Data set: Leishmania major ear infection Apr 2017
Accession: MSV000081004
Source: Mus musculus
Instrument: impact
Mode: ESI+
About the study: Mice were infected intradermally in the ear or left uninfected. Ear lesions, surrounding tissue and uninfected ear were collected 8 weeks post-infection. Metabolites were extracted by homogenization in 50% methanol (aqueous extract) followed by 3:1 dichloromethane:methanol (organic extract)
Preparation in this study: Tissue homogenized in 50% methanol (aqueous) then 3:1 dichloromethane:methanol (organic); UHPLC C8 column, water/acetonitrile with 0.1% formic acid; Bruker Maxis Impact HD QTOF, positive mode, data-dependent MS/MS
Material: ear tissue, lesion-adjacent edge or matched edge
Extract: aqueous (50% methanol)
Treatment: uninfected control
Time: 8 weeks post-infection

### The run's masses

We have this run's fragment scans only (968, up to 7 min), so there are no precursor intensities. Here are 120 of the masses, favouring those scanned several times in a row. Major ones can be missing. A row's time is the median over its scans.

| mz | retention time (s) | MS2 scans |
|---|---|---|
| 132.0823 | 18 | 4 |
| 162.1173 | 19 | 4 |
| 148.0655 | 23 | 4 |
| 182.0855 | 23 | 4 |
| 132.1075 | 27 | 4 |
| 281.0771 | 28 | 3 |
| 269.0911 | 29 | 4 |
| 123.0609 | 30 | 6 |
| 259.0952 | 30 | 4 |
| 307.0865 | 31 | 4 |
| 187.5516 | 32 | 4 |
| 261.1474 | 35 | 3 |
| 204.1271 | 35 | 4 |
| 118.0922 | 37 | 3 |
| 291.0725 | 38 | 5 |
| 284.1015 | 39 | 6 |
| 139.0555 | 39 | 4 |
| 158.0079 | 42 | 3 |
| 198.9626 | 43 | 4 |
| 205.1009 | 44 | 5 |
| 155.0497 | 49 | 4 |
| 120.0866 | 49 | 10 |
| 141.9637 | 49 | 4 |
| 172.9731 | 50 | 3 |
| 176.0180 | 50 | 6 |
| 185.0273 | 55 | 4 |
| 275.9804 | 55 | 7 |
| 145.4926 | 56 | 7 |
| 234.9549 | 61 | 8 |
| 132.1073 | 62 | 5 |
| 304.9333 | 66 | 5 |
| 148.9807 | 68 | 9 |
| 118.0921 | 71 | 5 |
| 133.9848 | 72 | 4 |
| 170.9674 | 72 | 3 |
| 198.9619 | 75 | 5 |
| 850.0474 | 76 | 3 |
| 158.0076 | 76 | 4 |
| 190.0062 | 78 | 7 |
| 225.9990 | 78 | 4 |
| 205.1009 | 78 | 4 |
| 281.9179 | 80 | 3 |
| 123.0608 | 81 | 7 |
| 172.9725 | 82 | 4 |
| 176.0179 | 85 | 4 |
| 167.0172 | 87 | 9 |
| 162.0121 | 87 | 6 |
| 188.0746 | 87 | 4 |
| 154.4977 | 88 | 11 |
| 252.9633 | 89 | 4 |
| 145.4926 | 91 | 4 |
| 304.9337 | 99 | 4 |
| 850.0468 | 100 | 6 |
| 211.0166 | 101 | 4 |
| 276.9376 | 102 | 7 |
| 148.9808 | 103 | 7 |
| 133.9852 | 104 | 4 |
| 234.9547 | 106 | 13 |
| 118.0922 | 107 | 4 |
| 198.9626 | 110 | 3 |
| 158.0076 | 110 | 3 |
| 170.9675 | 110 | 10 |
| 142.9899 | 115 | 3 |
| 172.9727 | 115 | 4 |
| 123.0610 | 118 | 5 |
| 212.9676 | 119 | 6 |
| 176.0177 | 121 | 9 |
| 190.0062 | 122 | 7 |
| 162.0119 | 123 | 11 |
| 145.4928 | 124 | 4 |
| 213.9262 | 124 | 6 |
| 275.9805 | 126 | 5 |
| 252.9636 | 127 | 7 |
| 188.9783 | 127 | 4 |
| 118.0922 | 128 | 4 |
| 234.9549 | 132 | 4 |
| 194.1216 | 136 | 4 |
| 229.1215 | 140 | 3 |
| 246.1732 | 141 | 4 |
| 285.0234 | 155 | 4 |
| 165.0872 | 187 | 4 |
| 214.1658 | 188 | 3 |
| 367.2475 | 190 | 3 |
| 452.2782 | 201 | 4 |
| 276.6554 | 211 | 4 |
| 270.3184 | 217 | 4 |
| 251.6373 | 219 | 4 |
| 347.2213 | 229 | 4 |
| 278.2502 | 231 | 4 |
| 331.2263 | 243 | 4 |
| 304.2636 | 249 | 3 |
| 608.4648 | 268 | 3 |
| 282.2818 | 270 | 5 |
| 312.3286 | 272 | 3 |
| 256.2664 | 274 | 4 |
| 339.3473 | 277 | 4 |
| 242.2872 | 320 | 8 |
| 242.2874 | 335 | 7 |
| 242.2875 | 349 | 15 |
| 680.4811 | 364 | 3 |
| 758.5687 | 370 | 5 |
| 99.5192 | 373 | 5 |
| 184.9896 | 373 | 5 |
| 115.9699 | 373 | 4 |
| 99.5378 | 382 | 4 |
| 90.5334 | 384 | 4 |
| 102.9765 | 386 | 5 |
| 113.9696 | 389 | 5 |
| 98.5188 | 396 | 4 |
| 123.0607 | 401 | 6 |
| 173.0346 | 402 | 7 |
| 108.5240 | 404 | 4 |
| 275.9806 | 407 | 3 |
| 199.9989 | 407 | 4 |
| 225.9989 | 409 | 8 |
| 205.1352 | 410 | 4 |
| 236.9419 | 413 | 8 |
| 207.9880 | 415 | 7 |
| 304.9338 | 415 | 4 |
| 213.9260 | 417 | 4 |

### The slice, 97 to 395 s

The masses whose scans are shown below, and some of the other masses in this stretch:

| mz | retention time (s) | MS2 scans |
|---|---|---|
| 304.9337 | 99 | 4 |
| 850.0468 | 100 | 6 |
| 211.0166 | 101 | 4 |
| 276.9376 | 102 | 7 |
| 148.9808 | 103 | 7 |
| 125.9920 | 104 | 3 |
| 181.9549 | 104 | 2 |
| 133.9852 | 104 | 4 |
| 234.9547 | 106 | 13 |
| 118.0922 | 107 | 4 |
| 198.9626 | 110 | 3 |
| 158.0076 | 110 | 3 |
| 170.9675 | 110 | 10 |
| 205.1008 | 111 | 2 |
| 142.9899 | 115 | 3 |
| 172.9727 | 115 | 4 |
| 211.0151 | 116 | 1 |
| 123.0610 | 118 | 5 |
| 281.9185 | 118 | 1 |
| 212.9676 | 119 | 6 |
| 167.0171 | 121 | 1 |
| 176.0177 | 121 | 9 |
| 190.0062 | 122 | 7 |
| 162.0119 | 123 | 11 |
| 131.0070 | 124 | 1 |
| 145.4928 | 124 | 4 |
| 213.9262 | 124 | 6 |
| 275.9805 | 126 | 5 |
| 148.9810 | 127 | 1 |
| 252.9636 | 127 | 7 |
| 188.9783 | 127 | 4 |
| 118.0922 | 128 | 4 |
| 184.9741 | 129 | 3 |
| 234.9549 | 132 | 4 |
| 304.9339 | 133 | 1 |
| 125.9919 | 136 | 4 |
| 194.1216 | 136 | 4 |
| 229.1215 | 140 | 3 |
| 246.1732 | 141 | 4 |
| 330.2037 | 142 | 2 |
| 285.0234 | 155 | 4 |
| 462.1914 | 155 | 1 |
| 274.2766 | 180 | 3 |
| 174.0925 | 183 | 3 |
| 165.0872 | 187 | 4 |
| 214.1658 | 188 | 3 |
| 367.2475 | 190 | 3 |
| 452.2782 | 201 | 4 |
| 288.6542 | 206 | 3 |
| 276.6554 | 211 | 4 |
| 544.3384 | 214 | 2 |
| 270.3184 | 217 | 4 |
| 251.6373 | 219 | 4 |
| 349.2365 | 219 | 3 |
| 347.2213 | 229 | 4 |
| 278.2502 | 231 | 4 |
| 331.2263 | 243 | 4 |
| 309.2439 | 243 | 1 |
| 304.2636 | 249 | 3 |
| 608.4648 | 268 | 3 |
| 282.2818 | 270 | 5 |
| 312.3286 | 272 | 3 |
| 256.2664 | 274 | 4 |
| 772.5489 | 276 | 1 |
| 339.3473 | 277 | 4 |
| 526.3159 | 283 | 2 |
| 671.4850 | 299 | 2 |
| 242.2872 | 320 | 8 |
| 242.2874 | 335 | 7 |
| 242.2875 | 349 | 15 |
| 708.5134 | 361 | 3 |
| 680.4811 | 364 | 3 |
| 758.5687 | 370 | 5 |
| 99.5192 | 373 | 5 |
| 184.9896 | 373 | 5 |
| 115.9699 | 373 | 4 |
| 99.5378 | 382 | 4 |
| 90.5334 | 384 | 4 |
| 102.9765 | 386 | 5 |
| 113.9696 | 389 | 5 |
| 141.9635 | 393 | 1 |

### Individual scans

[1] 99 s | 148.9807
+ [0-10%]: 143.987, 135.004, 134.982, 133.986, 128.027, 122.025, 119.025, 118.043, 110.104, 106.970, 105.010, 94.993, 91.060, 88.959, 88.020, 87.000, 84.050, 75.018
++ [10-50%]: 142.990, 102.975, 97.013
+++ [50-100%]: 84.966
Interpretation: Likely inorganic or metal-containing ion. This scan alone may not settle the call.

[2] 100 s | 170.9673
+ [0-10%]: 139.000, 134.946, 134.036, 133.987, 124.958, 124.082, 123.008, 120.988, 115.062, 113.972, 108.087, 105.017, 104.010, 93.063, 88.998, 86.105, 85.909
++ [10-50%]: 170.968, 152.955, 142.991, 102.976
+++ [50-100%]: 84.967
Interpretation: Likely inorganic or metal-containing ion.

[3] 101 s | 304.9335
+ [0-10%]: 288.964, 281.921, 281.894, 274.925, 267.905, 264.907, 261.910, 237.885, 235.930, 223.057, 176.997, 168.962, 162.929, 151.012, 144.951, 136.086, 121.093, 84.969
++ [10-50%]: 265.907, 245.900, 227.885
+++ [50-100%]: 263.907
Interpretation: Likely inorganic or metal-containing ion. This scan alone may not settle the call.

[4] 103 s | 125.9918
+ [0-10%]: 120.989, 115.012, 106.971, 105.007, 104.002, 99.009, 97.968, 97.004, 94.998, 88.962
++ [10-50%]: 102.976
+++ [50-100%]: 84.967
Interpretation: Likely inorganic or metal-containing ion.

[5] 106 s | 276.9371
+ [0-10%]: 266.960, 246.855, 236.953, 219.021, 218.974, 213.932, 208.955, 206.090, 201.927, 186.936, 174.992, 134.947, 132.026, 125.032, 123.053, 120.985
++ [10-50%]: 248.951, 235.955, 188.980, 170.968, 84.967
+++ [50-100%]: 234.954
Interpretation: Likely inorganic or metal-containing ion. This scan alone may not settle the call.

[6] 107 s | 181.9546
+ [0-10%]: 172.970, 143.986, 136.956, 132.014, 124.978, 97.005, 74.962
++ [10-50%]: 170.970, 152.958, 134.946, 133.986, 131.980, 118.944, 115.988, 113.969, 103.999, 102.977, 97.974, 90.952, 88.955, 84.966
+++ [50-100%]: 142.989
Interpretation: Likely inorganic or metal-containing ion.

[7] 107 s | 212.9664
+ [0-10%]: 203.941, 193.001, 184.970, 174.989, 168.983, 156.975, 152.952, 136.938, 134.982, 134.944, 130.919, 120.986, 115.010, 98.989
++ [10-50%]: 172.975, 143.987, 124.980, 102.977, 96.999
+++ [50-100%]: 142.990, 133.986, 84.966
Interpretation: Likely inorganic or metal-containing ion.

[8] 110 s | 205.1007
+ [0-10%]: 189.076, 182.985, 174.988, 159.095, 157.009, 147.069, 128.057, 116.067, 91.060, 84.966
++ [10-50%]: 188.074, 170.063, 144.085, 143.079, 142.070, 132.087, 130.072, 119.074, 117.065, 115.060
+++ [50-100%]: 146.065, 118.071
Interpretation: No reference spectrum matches. No confident formula. Precursor loses NH3 to 188.074.

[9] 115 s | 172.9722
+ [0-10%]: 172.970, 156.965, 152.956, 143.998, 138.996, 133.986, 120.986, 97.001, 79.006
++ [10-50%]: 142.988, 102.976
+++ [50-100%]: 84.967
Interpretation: Likely inorganic or metal-containing ion.

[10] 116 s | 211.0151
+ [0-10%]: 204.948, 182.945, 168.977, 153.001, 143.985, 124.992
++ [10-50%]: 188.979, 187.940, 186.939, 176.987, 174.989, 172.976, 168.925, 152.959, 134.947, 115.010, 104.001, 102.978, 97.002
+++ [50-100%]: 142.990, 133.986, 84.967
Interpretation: Likely inorganic or metal-containing ion.

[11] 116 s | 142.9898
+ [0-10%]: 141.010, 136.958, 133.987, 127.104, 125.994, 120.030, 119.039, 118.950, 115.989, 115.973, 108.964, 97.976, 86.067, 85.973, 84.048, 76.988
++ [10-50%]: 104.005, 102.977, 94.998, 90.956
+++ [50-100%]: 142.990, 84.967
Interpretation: Likely inorganic or metal-containing ion.

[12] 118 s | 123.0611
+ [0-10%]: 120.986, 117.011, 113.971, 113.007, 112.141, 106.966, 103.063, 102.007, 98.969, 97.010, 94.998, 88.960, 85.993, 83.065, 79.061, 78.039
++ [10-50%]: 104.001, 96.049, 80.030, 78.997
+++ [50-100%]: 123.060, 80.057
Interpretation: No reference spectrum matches. No confident formula. Precursor loses CH3NO to 78.039.

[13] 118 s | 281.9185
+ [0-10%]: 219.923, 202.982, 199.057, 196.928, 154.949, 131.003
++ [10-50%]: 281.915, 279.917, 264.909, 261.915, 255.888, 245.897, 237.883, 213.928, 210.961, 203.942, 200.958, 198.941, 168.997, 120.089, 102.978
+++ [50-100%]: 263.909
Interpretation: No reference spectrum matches. No confident formula. Precursor loses H2O to 263.909, HF to 261.915, 2 H2O to 245.897.

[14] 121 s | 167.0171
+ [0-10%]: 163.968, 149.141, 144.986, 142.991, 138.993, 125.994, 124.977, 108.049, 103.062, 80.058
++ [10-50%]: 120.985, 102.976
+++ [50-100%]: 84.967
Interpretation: Likely inorganic or metal-containing ion.

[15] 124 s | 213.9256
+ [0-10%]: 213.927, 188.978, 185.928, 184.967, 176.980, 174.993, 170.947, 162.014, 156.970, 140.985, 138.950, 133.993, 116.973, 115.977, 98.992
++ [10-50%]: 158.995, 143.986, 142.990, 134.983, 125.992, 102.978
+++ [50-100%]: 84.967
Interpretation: Likely inorganic or metal-containing ion. This scan alone may not settle the call.

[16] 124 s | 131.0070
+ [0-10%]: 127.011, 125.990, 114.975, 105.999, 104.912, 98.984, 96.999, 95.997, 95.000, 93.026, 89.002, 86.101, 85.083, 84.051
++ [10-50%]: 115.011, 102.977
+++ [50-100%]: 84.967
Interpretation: Likely inorganic or metal-containing ion. This scan alone may not settle the call.

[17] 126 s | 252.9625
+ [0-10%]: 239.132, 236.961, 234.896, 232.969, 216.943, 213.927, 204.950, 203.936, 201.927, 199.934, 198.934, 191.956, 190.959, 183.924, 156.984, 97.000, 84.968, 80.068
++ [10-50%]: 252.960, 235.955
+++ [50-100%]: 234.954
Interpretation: Likely inorganic or metal-containing ion.

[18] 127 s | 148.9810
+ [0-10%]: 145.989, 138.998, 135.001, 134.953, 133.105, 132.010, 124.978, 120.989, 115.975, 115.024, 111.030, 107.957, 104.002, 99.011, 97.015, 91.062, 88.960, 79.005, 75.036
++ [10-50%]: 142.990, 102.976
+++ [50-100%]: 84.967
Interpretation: Likely inorganic or metal-containing ion. This scan alone may not settle the call.

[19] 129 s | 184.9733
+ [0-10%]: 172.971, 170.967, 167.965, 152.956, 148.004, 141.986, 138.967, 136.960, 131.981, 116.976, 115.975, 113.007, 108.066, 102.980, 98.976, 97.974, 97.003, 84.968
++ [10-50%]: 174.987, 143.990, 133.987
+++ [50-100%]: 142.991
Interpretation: Likely inorganic or metal-containing ion.

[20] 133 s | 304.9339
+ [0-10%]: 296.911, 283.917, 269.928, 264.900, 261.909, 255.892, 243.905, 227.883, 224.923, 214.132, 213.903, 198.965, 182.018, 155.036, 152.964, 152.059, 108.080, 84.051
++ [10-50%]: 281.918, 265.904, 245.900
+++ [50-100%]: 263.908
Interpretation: Likely inorganic or metal-containing ion. This scan alone may not settle the call.

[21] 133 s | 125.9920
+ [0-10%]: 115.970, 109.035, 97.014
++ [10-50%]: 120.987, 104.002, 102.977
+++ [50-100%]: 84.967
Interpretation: Likely inorganic or metal-containing ion.

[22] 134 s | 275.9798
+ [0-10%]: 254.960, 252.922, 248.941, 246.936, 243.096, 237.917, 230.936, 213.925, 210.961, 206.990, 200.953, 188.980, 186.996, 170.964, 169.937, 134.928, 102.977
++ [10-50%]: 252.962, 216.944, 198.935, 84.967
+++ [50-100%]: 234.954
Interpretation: Likely inorganic or metal-containing ion. This scan alone may not settle the call.

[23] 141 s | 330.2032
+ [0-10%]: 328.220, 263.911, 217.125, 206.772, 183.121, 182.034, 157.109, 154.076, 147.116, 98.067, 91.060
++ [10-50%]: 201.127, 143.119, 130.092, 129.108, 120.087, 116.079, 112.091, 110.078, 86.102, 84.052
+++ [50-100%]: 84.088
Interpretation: Tentative composition C15H28N3O5+. The call may need more than this one scan. Much of the strong signal is not assigned to this ion.

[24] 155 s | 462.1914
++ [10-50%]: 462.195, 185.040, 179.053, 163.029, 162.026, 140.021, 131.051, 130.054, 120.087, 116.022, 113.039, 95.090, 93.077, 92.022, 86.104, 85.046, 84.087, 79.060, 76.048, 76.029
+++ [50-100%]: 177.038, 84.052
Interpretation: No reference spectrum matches. No confident formula.

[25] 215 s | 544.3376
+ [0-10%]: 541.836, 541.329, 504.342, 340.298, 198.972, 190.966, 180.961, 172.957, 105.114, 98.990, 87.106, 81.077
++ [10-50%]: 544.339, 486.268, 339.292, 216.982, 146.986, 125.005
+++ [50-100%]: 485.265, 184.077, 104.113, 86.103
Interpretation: Tentative composition C28H51NO7P+. Much of the strong signal is not assigned to this ion.

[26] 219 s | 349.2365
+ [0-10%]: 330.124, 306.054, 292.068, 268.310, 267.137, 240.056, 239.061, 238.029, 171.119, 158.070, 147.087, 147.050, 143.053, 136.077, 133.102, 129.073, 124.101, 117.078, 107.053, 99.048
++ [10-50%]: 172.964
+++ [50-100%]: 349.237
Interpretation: Tentative composition C21H33O4+.

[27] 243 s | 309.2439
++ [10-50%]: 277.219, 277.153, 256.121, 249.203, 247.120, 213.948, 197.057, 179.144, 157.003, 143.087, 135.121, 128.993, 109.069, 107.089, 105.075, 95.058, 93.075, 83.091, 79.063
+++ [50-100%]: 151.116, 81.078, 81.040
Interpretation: Tentative composition C19H33O3+. The call may need more than this one scan. Much of the strong signal is not assigned to this ion.

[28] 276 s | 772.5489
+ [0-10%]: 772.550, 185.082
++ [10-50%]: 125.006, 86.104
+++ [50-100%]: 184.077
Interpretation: Probably PC 34:3;O, C42H78NO9P, as [M+H]+.
Peaks:
184.077: C12H10NO+
772.550: precursor

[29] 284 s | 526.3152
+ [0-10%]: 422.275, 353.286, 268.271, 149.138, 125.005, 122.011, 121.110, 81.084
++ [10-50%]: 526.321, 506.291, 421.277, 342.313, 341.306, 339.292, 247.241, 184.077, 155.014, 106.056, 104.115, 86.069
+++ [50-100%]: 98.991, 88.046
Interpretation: Tentative composition C24H49NO9P+. Much of the strong signal is not assigned to this ion.

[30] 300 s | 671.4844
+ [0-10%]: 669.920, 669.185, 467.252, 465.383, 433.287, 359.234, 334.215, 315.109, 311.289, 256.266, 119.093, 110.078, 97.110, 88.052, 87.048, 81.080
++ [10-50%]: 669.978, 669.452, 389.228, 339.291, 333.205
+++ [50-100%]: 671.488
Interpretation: Tentative composition C39H68NaO7+. This ion alone may not settle the call.

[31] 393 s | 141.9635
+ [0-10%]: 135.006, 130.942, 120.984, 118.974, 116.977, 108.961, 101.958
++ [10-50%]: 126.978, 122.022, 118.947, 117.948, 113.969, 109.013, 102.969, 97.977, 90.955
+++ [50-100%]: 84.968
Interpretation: Likely inorganic or metal-containing ion.

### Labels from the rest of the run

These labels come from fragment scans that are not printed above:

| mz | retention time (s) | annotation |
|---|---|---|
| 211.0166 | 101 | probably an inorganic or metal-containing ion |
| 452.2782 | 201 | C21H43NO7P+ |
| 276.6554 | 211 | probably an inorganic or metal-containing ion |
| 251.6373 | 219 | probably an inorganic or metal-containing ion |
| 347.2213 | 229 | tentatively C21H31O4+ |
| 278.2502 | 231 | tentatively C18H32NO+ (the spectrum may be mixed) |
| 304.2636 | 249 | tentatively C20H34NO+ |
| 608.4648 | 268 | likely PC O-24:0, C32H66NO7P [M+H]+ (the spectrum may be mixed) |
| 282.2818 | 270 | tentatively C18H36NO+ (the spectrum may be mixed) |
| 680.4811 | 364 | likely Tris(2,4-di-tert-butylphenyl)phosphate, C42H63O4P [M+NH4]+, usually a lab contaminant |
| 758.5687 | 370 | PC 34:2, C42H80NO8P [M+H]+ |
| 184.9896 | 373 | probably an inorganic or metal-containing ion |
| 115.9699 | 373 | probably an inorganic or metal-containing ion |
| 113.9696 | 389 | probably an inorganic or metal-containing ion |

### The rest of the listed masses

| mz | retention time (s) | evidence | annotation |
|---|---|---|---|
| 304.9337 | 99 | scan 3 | probably an inorganic or metal-containing ion |
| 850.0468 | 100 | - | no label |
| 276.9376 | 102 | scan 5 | probably an inorganic or metal-containing ion |
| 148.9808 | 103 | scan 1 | probably an inorganic or metal-containing ion |
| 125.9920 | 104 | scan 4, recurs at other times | probably an inorganic or metal-containing ion (perhaps background, or a peak's tail) |
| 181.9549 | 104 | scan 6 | probably an inorganic or metal-containing ion |
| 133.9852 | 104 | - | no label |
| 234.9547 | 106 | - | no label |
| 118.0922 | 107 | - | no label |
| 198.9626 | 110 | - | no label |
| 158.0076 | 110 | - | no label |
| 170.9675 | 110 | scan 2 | probably an inorganic or metal-containing ion |
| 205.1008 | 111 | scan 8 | no label |
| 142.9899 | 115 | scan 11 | probably an inorganic or metal-containing ion |
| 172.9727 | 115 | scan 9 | probably an inorganic or metal-containing ion |
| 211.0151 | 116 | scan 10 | probably an inorganic or metal-containing ion |
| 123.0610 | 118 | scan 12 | no label |
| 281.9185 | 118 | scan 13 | no label |
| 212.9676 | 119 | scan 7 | probably an inorganic or metal-containing ion |
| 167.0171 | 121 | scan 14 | probably an inorganic or metal-containing ion |
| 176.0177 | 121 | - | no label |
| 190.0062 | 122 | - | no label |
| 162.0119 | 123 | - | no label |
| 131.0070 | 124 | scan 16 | probably an inorganic or metal-containing ion |
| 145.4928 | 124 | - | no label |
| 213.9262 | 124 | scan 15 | probably an inorganic or metal-containing ion |
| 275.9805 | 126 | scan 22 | probably an inorganic or metal-containing ion |
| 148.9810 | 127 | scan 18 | probably an inorganic or metal-containing ion |
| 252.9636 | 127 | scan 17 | probably an inorganic or metal-containing ion |
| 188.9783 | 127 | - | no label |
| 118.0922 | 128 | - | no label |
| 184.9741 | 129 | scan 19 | probably an inorganic or metal-containing ion |
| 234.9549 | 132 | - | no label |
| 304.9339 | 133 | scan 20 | probably an inorganic or metal-containing ion |
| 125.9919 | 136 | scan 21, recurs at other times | probably an inorganic or metal-containing ion (perhaps background, or a peak's tail) |
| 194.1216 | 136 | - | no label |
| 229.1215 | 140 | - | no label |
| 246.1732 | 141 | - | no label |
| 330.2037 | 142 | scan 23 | tentatively C15H28N3O5+ (the spectrum may be mixed) |
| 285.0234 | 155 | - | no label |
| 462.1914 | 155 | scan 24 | no label |
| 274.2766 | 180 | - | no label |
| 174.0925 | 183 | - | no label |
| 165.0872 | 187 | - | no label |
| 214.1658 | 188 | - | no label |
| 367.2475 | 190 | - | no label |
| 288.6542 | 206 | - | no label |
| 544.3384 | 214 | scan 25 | tentatively C28H51NO7P+ (the spectrum may be mixed) |
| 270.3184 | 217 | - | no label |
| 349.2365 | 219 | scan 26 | tentatively C21H33O4+ |
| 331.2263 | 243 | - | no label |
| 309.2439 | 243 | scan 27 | tentatively C19H33O3+ (the spectrum may be mixed) |
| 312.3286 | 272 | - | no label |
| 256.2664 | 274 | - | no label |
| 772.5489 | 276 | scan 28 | likely PC 34:3;O, C42H78NO9P [M+H]+ |
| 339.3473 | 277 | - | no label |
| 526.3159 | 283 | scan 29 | tentatively C24H49NO9P+ (the spectrum may be mixed) |
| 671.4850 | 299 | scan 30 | tentatively C39H68NaO7+ |
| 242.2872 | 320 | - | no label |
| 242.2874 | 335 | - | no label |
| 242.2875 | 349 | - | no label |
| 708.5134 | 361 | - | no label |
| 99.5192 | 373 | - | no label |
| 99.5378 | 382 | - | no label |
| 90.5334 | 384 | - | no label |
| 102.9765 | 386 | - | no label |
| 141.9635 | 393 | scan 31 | probably an inorganic or metal-containing ion |